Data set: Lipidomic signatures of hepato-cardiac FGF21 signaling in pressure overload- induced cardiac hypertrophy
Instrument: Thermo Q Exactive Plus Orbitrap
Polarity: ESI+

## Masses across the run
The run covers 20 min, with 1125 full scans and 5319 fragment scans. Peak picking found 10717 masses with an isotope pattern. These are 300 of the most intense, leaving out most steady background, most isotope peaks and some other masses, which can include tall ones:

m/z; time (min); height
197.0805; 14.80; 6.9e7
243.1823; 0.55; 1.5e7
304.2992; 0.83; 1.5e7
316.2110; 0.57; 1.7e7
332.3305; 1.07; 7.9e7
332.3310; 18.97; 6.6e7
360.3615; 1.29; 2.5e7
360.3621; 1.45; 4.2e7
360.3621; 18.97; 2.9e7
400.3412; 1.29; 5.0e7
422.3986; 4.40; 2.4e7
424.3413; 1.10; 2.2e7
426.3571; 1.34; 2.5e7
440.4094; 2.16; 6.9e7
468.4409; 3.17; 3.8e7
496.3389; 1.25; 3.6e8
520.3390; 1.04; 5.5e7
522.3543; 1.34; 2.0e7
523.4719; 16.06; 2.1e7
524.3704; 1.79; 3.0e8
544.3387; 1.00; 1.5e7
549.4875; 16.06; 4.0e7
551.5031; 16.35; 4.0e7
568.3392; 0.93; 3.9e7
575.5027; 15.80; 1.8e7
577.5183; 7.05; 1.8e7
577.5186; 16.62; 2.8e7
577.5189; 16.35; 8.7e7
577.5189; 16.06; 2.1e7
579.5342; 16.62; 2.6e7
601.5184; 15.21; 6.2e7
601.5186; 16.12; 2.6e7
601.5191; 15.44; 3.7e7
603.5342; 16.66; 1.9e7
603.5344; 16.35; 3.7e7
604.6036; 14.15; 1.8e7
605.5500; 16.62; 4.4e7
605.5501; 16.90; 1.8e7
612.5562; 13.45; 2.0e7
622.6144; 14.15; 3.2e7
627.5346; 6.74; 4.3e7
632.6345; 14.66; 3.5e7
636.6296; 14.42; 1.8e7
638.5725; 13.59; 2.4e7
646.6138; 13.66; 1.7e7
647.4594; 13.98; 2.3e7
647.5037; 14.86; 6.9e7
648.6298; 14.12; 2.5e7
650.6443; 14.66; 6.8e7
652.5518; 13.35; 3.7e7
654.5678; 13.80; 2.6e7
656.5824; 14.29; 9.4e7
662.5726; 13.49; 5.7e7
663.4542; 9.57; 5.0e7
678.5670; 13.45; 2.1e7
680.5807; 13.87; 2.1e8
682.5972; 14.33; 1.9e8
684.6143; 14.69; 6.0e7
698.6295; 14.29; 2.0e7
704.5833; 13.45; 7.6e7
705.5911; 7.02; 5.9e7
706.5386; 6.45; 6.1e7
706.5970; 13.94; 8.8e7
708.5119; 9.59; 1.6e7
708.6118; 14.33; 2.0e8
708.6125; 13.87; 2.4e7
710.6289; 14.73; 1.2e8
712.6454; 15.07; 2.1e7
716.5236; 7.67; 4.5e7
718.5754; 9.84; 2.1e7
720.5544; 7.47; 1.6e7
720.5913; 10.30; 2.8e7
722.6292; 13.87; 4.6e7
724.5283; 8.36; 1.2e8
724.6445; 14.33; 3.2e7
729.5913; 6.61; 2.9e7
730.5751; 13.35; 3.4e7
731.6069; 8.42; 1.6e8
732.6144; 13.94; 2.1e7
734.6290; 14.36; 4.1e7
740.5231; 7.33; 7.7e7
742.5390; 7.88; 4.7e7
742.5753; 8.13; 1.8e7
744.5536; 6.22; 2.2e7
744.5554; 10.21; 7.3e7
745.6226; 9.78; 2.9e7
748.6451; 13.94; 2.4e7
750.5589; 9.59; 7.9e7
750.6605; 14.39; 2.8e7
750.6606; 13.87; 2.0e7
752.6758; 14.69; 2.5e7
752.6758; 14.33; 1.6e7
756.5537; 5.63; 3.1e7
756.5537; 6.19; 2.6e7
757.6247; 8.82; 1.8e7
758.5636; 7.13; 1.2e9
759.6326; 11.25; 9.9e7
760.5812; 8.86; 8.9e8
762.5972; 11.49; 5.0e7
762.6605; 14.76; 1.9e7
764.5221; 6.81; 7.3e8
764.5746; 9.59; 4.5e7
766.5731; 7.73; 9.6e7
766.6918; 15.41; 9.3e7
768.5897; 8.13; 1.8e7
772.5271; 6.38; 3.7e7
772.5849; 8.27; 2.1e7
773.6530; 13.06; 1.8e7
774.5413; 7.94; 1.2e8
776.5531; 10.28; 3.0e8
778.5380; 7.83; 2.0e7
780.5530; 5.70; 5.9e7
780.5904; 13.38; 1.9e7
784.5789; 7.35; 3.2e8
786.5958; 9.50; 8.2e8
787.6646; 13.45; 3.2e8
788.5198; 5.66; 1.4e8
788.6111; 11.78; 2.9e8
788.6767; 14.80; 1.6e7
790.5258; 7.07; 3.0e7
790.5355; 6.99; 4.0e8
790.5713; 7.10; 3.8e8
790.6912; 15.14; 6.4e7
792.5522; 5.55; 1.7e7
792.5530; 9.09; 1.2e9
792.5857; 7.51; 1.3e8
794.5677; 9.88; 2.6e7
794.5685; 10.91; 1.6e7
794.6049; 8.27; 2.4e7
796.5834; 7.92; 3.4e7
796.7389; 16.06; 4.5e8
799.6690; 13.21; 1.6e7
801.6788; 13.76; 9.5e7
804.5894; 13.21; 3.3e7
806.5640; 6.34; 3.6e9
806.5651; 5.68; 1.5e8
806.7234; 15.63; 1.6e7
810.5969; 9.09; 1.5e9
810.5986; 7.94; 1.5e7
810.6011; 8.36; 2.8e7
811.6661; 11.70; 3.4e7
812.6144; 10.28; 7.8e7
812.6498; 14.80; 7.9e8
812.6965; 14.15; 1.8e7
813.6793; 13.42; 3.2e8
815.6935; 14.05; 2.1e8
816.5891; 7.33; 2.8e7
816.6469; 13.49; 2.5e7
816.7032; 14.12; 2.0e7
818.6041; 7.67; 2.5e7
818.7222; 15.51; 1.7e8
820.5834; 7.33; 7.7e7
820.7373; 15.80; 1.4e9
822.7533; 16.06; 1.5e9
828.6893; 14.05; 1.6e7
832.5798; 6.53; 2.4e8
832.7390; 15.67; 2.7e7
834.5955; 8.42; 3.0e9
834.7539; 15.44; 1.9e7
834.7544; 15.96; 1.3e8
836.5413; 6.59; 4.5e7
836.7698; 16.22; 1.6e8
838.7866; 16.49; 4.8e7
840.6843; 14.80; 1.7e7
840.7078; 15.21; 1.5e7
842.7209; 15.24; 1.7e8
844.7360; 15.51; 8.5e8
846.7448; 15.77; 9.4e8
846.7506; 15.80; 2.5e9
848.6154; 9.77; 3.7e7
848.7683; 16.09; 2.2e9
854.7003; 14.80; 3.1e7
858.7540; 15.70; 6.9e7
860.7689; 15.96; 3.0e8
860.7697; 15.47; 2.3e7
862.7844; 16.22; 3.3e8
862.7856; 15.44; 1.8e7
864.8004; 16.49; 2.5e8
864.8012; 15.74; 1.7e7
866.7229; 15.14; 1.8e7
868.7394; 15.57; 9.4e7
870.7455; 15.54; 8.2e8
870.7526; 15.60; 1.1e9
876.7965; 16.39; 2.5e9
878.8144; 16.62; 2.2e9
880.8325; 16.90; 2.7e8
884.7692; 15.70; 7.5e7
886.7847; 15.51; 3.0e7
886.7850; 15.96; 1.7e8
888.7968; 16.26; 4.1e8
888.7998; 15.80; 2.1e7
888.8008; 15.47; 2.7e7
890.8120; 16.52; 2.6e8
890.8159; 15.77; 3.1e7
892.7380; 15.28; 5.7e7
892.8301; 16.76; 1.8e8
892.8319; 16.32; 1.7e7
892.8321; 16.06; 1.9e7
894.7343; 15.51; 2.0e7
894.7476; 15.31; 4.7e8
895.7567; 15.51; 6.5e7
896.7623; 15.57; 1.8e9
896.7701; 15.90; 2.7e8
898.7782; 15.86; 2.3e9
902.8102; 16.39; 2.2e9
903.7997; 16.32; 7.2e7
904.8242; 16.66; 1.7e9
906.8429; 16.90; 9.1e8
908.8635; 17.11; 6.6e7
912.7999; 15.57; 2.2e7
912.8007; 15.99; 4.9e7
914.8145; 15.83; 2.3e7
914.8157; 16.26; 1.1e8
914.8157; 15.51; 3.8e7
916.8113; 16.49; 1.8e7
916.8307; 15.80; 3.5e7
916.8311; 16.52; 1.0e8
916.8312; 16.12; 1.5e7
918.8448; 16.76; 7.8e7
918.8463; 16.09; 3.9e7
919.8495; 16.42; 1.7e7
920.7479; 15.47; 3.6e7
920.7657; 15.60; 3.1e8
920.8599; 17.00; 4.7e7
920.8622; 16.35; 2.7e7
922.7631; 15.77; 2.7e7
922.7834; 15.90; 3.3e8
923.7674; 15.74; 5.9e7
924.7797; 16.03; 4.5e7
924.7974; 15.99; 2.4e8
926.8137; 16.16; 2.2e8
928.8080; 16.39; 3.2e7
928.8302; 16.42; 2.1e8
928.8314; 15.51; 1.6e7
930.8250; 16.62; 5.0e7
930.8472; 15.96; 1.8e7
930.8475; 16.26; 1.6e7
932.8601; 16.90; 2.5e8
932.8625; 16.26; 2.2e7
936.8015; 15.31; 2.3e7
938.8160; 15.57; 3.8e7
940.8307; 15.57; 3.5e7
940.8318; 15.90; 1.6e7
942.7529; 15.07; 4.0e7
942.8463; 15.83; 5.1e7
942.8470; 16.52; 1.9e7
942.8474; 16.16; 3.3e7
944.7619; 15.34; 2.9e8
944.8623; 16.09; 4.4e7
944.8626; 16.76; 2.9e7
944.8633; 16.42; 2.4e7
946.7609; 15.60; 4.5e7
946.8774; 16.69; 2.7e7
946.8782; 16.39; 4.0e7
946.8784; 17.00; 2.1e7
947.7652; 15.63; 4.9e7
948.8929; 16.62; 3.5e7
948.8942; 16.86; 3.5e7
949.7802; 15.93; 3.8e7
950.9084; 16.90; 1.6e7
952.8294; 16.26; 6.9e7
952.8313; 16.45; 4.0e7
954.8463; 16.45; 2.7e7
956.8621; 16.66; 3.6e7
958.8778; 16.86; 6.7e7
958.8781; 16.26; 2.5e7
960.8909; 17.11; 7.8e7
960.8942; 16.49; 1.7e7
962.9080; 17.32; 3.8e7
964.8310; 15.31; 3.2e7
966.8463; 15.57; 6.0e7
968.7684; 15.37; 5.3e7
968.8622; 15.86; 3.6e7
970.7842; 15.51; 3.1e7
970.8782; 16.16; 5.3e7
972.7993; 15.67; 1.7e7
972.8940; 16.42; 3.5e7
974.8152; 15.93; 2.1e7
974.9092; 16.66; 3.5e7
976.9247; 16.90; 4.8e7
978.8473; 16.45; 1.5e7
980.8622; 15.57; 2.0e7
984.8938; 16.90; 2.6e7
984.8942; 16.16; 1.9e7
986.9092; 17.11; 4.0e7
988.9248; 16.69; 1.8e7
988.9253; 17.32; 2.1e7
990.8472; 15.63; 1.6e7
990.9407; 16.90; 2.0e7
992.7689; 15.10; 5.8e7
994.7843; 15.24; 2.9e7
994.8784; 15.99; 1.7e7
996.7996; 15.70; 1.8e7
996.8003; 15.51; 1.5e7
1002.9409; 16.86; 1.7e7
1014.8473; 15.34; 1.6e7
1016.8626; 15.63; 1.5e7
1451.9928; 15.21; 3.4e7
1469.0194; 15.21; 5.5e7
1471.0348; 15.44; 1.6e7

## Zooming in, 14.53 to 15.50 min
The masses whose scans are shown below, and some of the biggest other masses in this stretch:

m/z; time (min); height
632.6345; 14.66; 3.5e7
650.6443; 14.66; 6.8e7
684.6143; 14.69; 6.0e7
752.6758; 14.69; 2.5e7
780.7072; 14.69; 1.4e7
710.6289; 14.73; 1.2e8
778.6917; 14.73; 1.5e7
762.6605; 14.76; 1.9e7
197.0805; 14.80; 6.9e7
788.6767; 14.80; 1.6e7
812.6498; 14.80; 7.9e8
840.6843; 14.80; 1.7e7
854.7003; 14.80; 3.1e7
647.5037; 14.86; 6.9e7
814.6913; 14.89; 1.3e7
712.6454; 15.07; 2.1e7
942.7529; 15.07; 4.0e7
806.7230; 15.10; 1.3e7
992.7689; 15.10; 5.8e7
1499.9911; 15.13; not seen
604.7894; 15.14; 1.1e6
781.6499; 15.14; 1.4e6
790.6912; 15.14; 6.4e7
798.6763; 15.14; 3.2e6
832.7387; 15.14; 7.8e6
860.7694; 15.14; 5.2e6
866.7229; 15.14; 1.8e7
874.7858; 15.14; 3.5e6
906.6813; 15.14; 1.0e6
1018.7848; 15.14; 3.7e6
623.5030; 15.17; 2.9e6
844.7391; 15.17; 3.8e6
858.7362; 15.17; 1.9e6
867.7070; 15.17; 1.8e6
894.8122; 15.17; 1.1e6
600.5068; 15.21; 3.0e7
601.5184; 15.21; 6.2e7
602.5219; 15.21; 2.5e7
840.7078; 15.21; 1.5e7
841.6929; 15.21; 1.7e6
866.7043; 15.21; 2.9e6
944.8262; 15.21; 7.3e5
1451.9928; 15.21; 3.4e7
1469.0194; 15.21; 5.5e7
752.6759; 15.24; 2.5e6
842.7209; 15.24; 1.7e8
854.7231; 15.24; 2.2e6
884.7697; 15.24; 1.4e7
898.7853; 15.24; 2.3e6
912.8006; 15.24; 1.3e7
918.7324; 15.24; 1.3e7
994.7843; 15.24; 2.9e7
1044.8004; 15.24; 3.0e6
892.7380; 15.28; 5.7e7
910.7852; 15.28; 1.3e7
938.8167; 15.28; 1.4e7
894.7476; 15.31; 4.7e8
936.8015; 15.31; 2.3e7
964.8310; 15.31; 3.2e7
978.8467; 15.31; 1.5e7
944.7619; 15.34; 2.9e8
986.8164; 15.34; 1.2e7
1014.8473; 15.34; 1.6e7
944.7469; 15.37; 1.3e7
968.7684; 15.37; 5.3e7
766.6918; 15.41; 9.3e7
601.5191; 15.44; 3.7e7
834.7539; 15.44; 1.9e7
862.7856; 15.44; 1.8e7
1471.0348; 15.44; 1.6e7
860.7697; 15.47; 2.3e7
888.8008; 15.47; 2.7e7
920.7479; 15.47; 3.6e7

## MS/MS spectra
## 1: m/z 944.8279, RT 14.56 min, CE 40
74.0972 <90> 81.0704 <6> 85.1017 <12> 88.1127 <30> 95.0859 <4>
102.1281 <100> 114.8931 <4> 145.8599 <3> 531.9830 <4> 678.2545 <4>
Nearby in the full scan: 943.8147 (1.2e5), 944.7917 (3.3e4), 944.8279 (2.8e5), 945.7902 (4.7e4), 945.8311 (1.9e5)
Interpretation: Fragments with one fitting formula: 102.1281 C6H16N+, 88.1127 C5H14N+, 85.1017 C6H13+, 81.0704 C6H9+, 74.0972 C4H12N+. Formula: undetermined. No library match.

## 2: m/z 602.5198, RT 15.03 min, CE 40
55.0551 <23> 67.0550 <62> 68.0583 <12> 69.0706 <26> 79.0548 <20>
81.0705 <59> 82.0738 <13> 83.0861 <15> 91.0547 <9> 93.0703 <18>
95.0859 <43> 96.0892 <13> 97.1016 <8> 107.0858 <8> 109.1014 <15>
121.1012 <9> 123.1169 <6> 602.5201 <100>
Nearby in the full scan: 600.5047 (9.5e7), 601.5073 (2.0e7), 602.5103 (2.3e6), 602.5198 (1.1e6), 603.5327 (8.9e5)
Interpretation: Fragments with one fitting formula: 123.1169 C9H15+, 121.1012 C9H13+, 109.1014 C8H13+, 107.0858 C8H11+, 97.1016 C7H13+, 95.0859 C7H11+, 93.0703 C7H9+, 91.0547 C7H7+, 83.0861 C6H11+, 81.0705 C6H9+, 79.0548 C6H7+, 69.0706 C5H9+, 67.0550 C5H7+, 55.0551 C4H7+. Formula: undetermined. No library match. The spectrum may be mixed.

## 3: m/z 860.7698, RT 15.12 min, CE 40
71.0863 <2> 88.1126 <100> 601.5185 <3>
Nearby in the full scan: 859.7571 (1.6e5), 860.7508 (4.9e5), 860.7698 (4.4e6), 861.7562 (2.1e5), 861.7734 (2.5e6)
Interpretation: Tentative composition C54H102NO6+.

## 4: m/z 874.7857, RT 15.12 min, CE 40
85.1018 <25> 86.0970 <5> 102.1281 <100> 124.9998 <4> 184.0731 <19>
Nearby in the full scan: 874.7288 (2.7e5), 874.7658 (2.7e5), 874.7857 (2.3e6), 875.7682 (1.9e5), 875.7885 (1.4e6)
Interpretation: Ion formula C55H104NO6+; adduct and structure open.
Fragment ions: 85.1018 C6H13+

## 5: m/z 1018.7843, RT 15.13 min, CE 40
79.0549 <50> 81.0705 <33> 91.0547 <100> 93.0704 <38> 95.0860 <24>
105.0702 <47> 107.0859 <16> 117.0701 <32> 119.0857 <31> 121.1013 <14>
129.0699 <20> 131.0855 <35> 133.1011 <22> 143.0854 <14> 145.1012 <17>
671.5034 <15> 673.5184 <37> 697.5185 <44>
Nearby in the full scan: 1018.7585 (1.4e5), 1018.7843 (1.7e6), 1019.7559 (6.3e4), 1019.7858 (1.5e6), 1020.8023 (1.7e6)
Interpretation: Likely formula C67H100O6 ([M+NH4]+, ion C67H104NO6+). Class: Glycerolipids.
Fragment ions: 79.0549 C6H7+ | 81.0705 C6H9+ | 91.0547 C7H7+ | 93.0704 C7H9+ | 95.0860 C7H11+ | 105.0702 C8H9+ | 107.0859 C8H11+ | 117.0701 C9H9+ | 119.0857 C9H11+ | 121.1013 C9H13+ | 129.0699 C10H9+ | 131.0855 C10H11+ | 133.1011 C10H13+ | 143.0854 C11H11+ | 145.1012 C11H13+ | 671.5034 C45H67O4+ | 673.5184 C45H69O4+ | 697.5185 C47H69O4+

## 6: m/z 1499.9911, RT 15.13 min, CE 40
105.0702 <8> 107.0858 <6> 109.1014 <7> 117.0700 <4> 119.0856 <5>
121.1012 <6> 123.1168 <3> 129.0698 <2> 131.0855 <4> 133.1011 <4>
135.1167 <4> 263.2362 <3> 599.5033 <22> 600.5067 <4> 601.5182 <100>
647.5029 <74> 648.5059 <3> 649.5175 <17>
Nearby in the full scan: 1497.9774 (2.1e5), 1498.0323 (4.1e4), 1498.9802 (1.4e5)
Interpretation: Tentative composition C85H143O17P2+. The selected precursor is its M+2 isotope peak.

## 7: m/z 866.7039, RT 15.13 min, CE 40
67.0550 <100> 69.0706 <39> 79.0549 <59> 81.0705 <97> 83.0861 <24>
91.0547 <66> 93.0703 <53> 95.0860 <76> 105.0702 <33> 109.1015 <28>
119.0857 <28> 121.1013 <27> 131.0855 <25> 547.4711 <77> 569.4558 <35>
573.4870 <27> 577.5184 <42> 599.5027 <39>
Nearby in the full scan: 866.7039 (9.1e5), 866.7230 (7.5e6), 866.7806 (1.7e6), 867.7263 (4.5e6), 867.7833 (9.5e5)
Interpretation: Fragments with one fitting formula: 131.0855 C10H11+, 121.1013 C9H13+, 119.0857 C9H11+, 109.1015 C8H13+, 105.0702 C8H9+, 95.0860 C7H11+, 93.0703 C7H9+, 91.0547 C7H7+, 83.0861 C6H11+, 81.0705 C6H9+, 79.0549 C6H7+, 69.0706 C5H9+, 67.0550 C5H7+. Commonly read as 91.0547 (benzyl or tropylium), though other structures fit. Formula: undetermined. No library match. The spectrum may be mixed.

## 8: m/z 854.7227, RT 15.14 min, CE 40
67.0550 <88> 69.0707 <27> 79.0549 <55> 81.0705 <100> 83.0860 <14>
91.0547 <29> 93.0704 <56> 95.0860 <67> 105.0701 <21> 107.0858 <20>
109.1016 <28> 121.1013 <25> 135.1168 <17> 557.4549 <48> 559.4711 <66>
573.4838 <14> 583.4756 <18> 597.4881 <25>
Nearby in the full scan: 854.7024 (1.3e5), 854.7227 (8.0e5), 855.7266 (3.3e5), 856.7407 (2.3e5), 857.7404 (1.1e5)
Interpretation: Likely formula C54H92O6 ([M+NH4]+, ion C54H96NO6+). Class: Glycerolipids.
Fragment ions: 67.0550 C5H7+ | 69.0707 C5H9+ | 79.0549 C6H7+ | 81.0705 C6H9+ | 83.0860 C6H11+ | 91.0547 C7H7+ | 93.0704 C7H9+ | 95.0860 C7H11+ | 105.0701 C8H9+ | 107.0858 C8H11+ | 109.1016 C8H13+ | 121.1013 C9H13+ | 135.1168 C10H15+ | 557.4549 C36H61O4+ | 559.4711 C36H63O4+ | 583.4756 C38H63O4+ | 597.4881 C39H65O4+

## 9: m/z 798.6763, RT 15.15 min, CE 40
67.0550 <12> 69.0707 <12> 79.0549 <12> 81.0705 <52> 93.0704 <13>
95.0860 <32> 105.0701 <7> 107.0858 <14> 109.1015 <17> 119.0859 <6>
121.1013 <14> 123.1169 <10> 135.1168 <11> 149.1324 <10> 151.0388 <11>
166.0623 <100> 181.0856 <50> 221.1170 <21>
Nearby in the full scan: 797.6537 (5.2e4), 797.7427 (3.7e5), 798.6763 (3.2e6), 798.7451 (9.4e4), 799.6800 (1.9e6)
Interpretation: Fragments with one fitting formula: 149.1324 C11H17+, 135.1168 C10H15+, 123.1169 C9H15+, 121.1013 C9H13+, 119.0859 C9H11+, 109.1015 C8H13+, 107.0858 C8H11+, 105.0701 C8H9+, 95.0860 C7H11+, 93.0704 C7H9+, 81.0705 C6H9+, 79.0549 C6H7+, 69.0707 C5H9+, 67.0550 C5H7+. Formula: undetermined. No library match.

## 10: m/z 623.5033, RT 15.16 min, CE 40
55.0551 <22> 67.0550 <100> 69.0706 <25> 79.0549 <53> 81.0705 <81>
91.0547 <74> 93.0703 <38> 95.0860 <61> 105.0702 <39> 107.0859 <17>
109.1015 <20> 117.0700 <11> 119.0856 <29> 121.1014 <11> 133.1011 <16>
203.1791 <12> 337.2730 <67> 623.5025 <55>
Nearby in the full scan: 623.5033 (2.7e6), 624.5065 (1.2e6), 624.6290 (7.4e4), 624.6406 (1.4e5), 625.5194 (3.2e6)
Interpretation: Tentative composition C41H67O4+.
Fragment ions: 55.0551 C4H7+ | 67.0550 C5H7+ | 69.0706 C5H9+ | 79.0549 C6H7+ | 81.0705 C6H9+ | 91.0547 C7H7+ | 93.0703 C7H9+ | 95.0860 C7H11+ | 105.0702 C8H9+ | 107.0859 C8H11+ | 109.1015 C8H13+ | 117.0700 C9H9+ | 119.0856 C9H11+ | 121.1014 C9H13+ | 133.1011 C10H13+ | 203.1791 C15H23+ | 337.2730 C21H37O3+ | 623.5025 C41H67O4+ precursor

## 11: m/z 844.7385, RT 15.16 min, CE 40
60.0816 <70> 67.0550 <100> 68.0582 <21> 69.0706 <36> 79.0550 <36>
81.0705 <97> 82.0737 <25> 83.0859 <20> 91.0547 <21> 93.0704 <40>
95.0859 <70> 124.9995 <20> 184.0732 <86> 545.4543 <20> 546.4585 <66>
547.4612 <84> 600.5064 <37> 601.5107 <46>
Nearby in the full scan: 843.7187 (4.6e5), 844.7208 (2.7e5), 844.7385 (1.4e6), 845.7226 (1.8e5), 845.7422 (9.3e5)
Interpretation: Fragments with one fitting formula: 95.0859 C7H11+, 93.0704 C7H9+, 91.0547 C7H7+, 83.0859 C6H11+, 81.0705 C6H9+, 79.0550 C6H7+, 69.0706 C5H9+, 67.0550 C5H7+, 60.0816 C3H10N+. Commonly read as 91.0547 (benzyl or tropylium), though other structures fit. Formula: undetermined. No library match.

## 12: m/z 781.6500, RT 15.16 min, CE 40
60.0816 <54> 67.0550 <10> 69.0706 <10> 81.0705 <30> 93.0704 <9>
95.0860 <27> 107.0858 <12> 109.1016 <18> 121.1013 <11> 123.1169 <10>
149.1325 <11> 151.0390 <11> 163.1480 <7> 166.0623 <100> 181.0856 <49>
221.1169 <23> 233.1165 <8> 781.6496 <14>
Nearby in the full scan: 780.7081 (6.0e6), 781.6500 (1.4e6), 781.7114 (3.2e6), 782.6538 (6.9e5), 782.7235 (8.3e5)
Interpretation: Fragments with one fitting formula: 163.1480 C12H19+, 149.1325 C11H17+, 123.1169 C9H15+, 121.1013 C9H13+, 109.1016 C8H13+, 107.0858 C8H11+, 95.0860 C7H11+, 93.0704 C7H9+, 81.0705 C6H9+, 69.0706 C5H9+, 67.0550 C5H7+, 60.0816 C3H10N+. Formula: undetermined. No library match. The spectrum may be mixed.

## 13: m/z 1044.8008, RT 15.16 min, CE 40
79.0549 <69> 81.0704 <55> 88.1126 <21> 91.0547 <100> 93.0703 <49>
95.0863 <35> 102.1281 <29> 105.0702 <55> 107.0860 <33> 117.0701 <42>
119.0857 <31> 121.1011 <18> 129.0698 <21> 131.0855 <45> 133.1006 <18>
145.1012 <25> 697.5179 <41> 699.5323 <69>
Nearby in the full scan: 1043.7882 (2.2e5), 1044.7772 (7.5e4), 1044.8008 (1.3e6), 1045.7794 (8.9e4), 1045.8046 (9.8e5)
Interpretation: Fragments with one fitting formula: 145.1012 C11H13+, 131.0855 C10H11+, 129.0698 C10H9+, 121.1011 C9H13+, 119.0857 C9H11+, 117.0701 C9H9+, 107.0860 C8H11+, 105.0702 C8H9+, 102.1281 C6H16N+, 95.0863 C7H11+, 93.0703 C7H9+, 91.0547 C7H7+, 88.1126 C5H14N+, 81.0704 C6H9+, 79.0549 C6H7+. Commonly read as 91.0547 (benzyl or tropylium), though other structures fit. Formula: undetermined. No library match.

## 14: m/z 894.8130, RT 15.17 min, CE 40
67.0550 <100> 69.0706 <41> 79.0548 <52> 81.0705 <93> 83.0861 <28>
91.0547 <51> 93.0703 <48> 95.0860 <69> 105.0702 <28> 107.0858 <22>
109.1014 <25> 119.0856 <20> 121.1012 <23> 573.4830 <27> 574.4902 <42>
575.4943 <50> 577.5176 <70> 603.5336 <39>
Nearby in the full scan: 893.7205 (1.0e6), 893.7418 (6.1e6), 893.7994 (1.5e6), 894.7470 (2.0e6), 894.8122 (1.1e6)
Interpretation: Tentative composition C55H108NO7+. The spectrum may be mixed.
Fragment ions: 67.0550 C5H7+ | 69.0706 C5H9+ | 79.0548 C6H7+ | 81.0705 C6H9+ | 83.0861 C6H11+ | 91.0547 C7H7+ | 93.0703 C7H9+ | 95.0860 C7H11+ | 105.0702 C8H9+ | 107.0858 C8H11+ | 109.1014 C8H13+ | 119.0856 C9H11+ | 121.1012 C9H13+ | 577.5176 C37H69O4+

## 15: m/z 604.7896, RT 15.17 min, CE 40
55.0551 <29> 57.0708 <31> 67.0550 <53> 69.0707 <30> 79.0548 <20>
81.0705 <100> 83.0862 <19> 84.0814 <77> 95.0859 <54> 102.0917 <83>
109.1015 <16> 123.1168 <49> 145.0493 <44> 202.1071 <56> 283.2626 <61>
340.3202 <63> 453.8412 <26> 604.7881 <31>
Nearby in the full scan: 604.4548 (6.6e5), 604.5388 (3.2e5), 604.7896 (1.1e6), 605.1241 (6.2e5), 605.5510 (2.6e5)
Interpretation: Fragments with one fitting formula: 123.1168 C9H15+, 109.1015 C8H13+, 95.0859 C7H11+, 84.0814 C5H10N+, 83.0862 C6H11+, 81.0705 C6H9+, 79.0548 C6H7+, 69.0707 C5H9+, 67.0550 C5H7+, 57.0708 C4H9+, 55.0551 C4H7+. Commonly read as 84.0814 (lysine or pipecolate immonium), though other structures fit. Formula: undetermined. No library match. The spectrum may be mixed.

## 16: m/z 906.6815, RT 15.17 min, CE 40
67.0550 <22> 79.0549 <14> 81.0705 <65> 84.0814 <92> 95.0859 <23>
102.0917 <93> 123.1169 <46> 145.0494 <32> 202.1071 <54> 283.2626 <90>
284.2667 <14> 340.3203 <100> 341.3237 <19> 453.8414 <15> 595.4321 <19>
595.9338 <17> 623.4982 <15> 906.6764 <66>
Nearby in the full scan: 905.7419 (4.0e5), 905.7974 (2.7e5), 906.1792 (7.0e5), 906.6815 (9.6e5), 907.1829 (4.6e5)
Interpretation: Tentative composition C54H93NNaO8+. This ion alone may not settle the call.
Fragment ions: 67.0550 C5H7+ | 79.0549 C6H7+ | 81.0705 C6H9+ | 84.0814 C5H10N+ | 95.0859 C7H11+ | 102.0917 C5H12NO+ | 123.1169 C9H15+ | 145.0494 C6H9O4+ | 202.1071 C9H16NO4+ | 283.2626 C18H35O2+ | 340.3203 C21H42NO2+ | 595.4321 C36H60NaO5+ | 906.6764 C54H93NNaO8+ precursor

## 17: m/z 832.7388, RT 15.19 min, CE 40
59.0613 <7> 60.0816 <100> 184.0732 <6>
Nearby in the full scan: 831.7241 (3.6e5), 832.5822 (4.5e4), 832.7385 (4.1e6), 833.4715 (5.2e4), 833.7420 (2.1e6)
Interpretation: Fragments with one fitting formula: 60.0816 C3H10N+, 59.0613 C2H7N2+. Formula: undetermined. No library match.

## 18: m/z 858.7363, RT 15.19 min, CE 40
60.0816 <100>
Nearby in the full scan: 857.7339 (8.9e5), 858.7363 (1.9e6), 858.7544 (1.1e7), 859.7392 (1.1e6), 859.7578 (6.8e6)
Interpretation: Tentative composition C50H100NO9+. The spectrum may be mixed.

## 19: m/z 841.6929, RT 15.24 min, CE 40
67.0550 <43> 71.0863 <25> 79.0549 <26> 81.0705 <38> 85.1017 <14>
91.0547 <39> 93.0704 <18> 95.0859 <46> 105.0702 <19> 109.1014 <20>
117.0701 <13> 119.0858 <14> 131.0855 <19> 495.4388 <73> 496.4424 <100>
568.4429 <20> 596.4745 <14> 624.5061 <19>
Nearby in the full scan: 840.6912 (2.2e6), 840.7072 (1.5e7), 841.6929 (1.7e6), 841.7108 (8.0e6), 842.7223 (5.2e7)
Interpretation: Fragments with one fitting formula: 131.0855 C10H11+, 119.0858 C9H11+, 117.0701 C9H9+, 109.1014 C8H13+, 105.0702 C8H9+, 95.0859 C7H11+, 93.0704 C7H9+, 91.0547 C7H7+, 85.1017 C6H13+, 81.0705 C6H9+, 79.0549 C6H7+, 71.0863 C5H11+, 67.0550 C5H7+. Commonly read as 91.0547 (benzyl or tropylium), though other structures fit. Formula: undetermined. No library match. The spectrum may be mixed.

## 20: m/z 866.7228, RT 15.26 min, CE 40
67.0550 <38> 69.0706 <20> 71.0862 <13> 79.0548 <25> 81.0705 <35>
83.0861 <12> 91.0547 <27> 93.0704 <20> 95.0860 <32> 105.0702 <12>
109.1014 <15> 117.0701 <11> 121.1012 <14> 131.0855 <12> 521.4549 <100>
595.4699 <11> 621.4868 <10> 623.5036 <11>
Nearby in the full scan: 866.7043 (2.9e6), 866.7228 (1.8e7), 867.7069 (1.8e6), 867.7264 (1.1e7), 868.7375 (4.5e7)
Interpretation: triacylglycerol; TG 52:7; C55H92O6; [M+NH4]+.
Fragment ions: 67.0550 C5H7+ | 69.0706 C5H9+ | 71.0862 C5H11+ | 79.0548 C6H7+ | 81.0705 C6H9+ | 83.0861 C6H11+ | 91.0547 C7H7+ | 93.0704 C7H9+ | 95.0860 C7H11+ | 105.0702 C8H9+ | 109.1014 C8H13+ | 117.0701 C9H9+ | 121.1012 C9H13+ | 131.0855 C10H11+ | 521.4549 C33H61O4+ | 621.4868 C41H65O4+ | 623.5036 C41H67O4+

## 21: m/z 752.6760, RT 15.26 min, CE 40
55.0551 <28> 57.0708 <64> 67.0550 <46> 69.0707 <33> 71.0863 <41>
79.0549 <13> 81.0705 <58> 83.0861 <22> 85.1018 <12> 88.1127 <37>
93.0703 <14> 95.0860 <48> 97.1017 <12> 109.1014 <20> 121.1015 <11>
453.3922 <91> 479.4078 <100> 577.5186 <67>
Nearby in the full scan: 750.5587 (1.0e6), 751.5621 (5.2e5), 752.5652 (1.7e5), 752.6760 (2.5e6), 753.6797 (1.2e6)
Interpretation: Ion formula C46H90NO6+; adduct and structure open. Class: Glycerolipids.
Fragment ions: 55.0551 C4H7+ | 57.0708 C4H9+ | 67.0550 C5H7+ | 69.0707 C5H9+ | 71.0863 C5H11+ | 79.0549 C6H7+ | 81.0705 C6H9+ | 83.0861 C6H11+ | 85.1018 C6H13+ | 93.0703 C7H9+ | 95.0860 C7H11+ | 97.1017 C7H13+ | 109.1014 C8H13+ | 121.1015 C9H13+ | 577.5186 C37H69O4+

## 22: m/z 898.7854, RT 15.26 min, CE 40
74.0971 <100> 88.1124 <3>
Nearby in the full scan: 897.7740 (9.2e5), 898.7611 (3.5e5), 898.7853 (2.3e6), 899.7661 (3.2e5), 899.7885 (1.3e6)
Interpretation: Ion formula C57H104NO6+; adduct and structure open. Class: Glycerolipids.

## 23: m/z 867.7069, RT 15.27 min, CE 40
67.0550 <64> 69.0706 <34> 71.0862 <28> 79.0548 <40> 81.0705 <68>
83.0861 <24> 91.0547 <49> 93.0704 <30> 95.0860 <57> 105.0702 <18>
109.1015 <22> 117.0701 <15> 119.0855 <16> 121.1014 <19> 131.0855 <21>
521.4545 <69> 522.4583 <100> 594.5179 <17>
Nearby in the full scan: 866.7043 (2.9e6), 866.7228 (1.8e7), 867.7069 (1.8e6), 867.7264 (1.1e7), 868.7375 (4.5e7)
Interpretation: Fragments with one fitting formula: 131.0855 C10H11+, 121.1014 C9H13+, 119.0855 C9H11+, 117.0701 C9H9+, 109.1015 C8H13+, 105.0702 C8H9+, 95.0860 C7H11+, 93.0704 C7H9+, 91.0547 C7H7+, 83.0861 C6H11+, 81.0705 C6H9+, 79.0548 C6H7+, 71.0862 C5H11+, 69.0706 C5H9+, 67.0550 C5H7+. Commonly read as 91.0547 (benzyl or tropylium), though other structures fit. Formula: undetermined. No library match. The spectrum may be mixed.

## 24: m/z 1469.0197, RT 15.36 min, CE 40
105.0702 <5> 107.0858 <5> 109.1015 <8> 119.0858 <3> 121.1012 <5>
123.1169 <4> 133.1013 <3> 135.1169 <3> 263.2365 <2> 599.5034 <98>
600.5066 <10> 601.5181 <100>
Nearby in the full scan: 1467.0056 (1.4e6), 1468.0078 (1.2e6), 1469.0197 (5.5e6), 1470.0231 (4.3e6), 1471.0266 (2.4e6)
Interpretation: Ion formula C81H148NO17P2+; adduct and structure open. Much of the strong signal is not assigned to this ion.

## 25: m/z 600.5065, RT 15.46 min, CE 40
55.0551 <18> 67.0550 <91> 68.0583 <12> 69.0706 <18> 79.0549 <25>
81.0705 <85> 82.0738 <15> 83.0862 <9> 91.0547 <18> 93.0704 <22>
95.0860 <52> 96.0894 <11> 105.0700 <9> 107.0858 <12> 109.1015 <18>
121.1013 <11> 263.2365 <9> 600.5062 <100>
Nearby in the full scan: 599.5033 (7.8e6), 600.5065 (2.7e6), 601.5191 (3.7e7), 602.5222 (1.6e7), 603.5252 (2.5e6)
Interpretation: Fragments with one fitting formula: 121.1013 C9H13+, 109.1015 C8H13+, 107.0858 C8H11+, 105.0700 C8H9+, 95.0860 C7H11+, 93.0704 C7H9+, 91.0547 C7H7+, 83.0862 C6H11+, 81.0705 C6H9+, 79.0549 C6H7+, 69.0706 C5H9+, 67.0550 C5H7+, 55.0551 C4H7+. Commonly read as 91.0547 (benzyl or tropylium), though other structures fit. Formula: undetermined. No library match.

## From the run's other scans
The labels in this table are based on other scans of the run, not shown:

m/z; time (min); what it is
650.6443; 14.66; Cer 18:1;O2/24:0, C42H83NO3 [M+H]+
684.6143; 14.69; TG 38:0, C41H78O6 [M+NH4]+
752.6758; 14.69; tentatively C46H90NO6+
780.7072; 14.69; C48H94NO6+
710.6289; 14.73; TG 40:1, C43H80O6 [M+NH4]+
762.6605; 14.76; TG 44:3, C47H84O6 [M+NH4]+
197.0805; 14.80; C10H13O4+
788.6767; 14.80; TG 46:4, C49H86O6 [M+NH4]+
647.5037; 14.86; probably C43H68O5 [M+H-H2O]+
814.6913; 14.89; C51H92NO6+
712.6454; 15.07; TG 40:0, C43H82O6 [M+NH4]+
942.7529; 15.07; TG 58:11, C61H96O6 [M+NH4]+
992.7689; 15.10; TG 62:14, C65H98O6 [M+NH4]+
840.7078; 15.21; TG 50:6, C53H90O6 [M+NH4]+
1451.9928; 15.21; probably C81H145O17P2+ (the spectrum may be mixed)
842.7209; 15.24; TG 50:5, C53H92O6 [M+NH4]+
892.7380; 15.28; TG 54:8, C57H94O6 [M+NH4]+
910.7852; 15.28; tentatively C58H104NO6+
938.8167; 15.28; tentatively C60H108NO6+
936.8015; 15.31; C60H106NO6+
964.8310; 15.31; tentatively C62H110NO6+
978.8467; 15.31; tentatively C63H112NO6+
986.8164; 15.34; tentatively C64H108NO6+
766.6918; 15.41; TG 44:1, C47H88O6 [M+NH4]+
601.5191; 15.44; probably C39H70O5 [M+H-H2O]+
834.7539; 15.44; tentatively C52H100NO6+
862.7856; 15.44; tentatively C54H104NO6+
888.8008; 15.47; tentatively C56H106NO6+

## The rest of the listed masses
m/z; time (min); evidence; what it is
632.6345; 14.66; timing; probably [M+H-H2O]+ of the molecule that gives 650.6443 (Cer 18:1;O2/24:0)
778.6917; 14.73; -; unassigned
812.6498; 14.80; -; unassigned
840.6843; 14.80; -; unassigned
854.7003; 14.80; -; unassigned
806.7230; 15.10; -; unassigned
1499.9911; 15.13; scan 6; perhaps an isotope peak of C85H143O17P2+ (not in the survey scan, so doubtful)
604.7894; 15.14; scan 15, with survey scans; probably an isotope peak of 604.4547
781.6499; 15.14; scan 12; unassigned
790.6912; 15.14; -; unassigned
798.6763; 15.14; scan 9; unassigned
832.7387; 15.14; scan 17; unassigned
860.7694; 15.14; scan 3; tentatively C54H102NO6+
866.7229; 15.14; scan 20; TG 52:7, C55H92O6 [M+NH4]+
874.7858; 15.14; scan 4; C55H104NO6+
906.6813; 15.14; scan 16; tentatively C54H93NNaO8+
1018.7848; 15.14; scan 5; probably C67H100O6 [M+NH4]+
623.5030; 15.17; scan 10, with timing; C41H67O4+, probably an in-source fragment of the molecule that gives 866.7229 (TG 52:7)
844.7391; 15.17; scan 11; unassigned
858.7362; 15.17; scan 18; tentatively C50H100NO9+ (the spectrum may be mixed)
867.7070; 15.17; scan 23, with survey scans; probably an isotope peak of 866.7043
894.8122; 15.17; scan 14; tentatively C55H108NO7+ (the spectrum may be mixed)
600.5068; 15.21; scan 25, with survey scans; probably an isotope peak of 599.5037
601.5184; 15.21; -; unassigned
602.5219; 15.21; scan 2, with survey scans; probably an isotope peak of 601.5184
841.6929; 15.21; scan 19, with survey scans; probably an isotope peak of 840.6910
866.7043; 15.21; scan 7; unassigned
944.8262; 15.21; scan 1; unassigned
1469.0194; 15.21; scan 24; probably C81H148NO17P2+ (the spectrum may be mixed)
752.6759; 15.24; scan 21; C46H90NO6+
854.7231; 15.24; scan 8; probably C54H92O6 [M+NH4]+
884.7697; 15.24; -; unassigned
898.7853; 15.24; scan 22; C57H104NO6+
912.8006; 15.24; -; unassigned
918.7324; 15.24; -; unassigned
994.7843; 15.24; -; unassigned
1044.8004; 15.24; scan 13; unassigned
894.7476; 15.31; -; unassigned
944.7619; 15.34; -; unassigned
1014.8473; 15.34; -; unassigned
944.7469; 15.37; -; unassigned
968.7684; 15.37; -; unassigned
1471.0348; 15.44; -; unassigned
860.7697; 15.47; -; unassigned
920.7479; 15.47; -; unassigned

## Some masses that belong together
- At 14.66 min, 2 masses probably come from one molecule, Cer 18:1;O2/24:0 (C42H83NO3): 650.6443 [M+H]+ and 632.6345 [M+H-H2O]+.
- At 15.14 min, 2 masses probably come from one molecule, TG 52:7 (C55H92O6): 866.7229 [M+NH4]+ and 623.5030 fragment.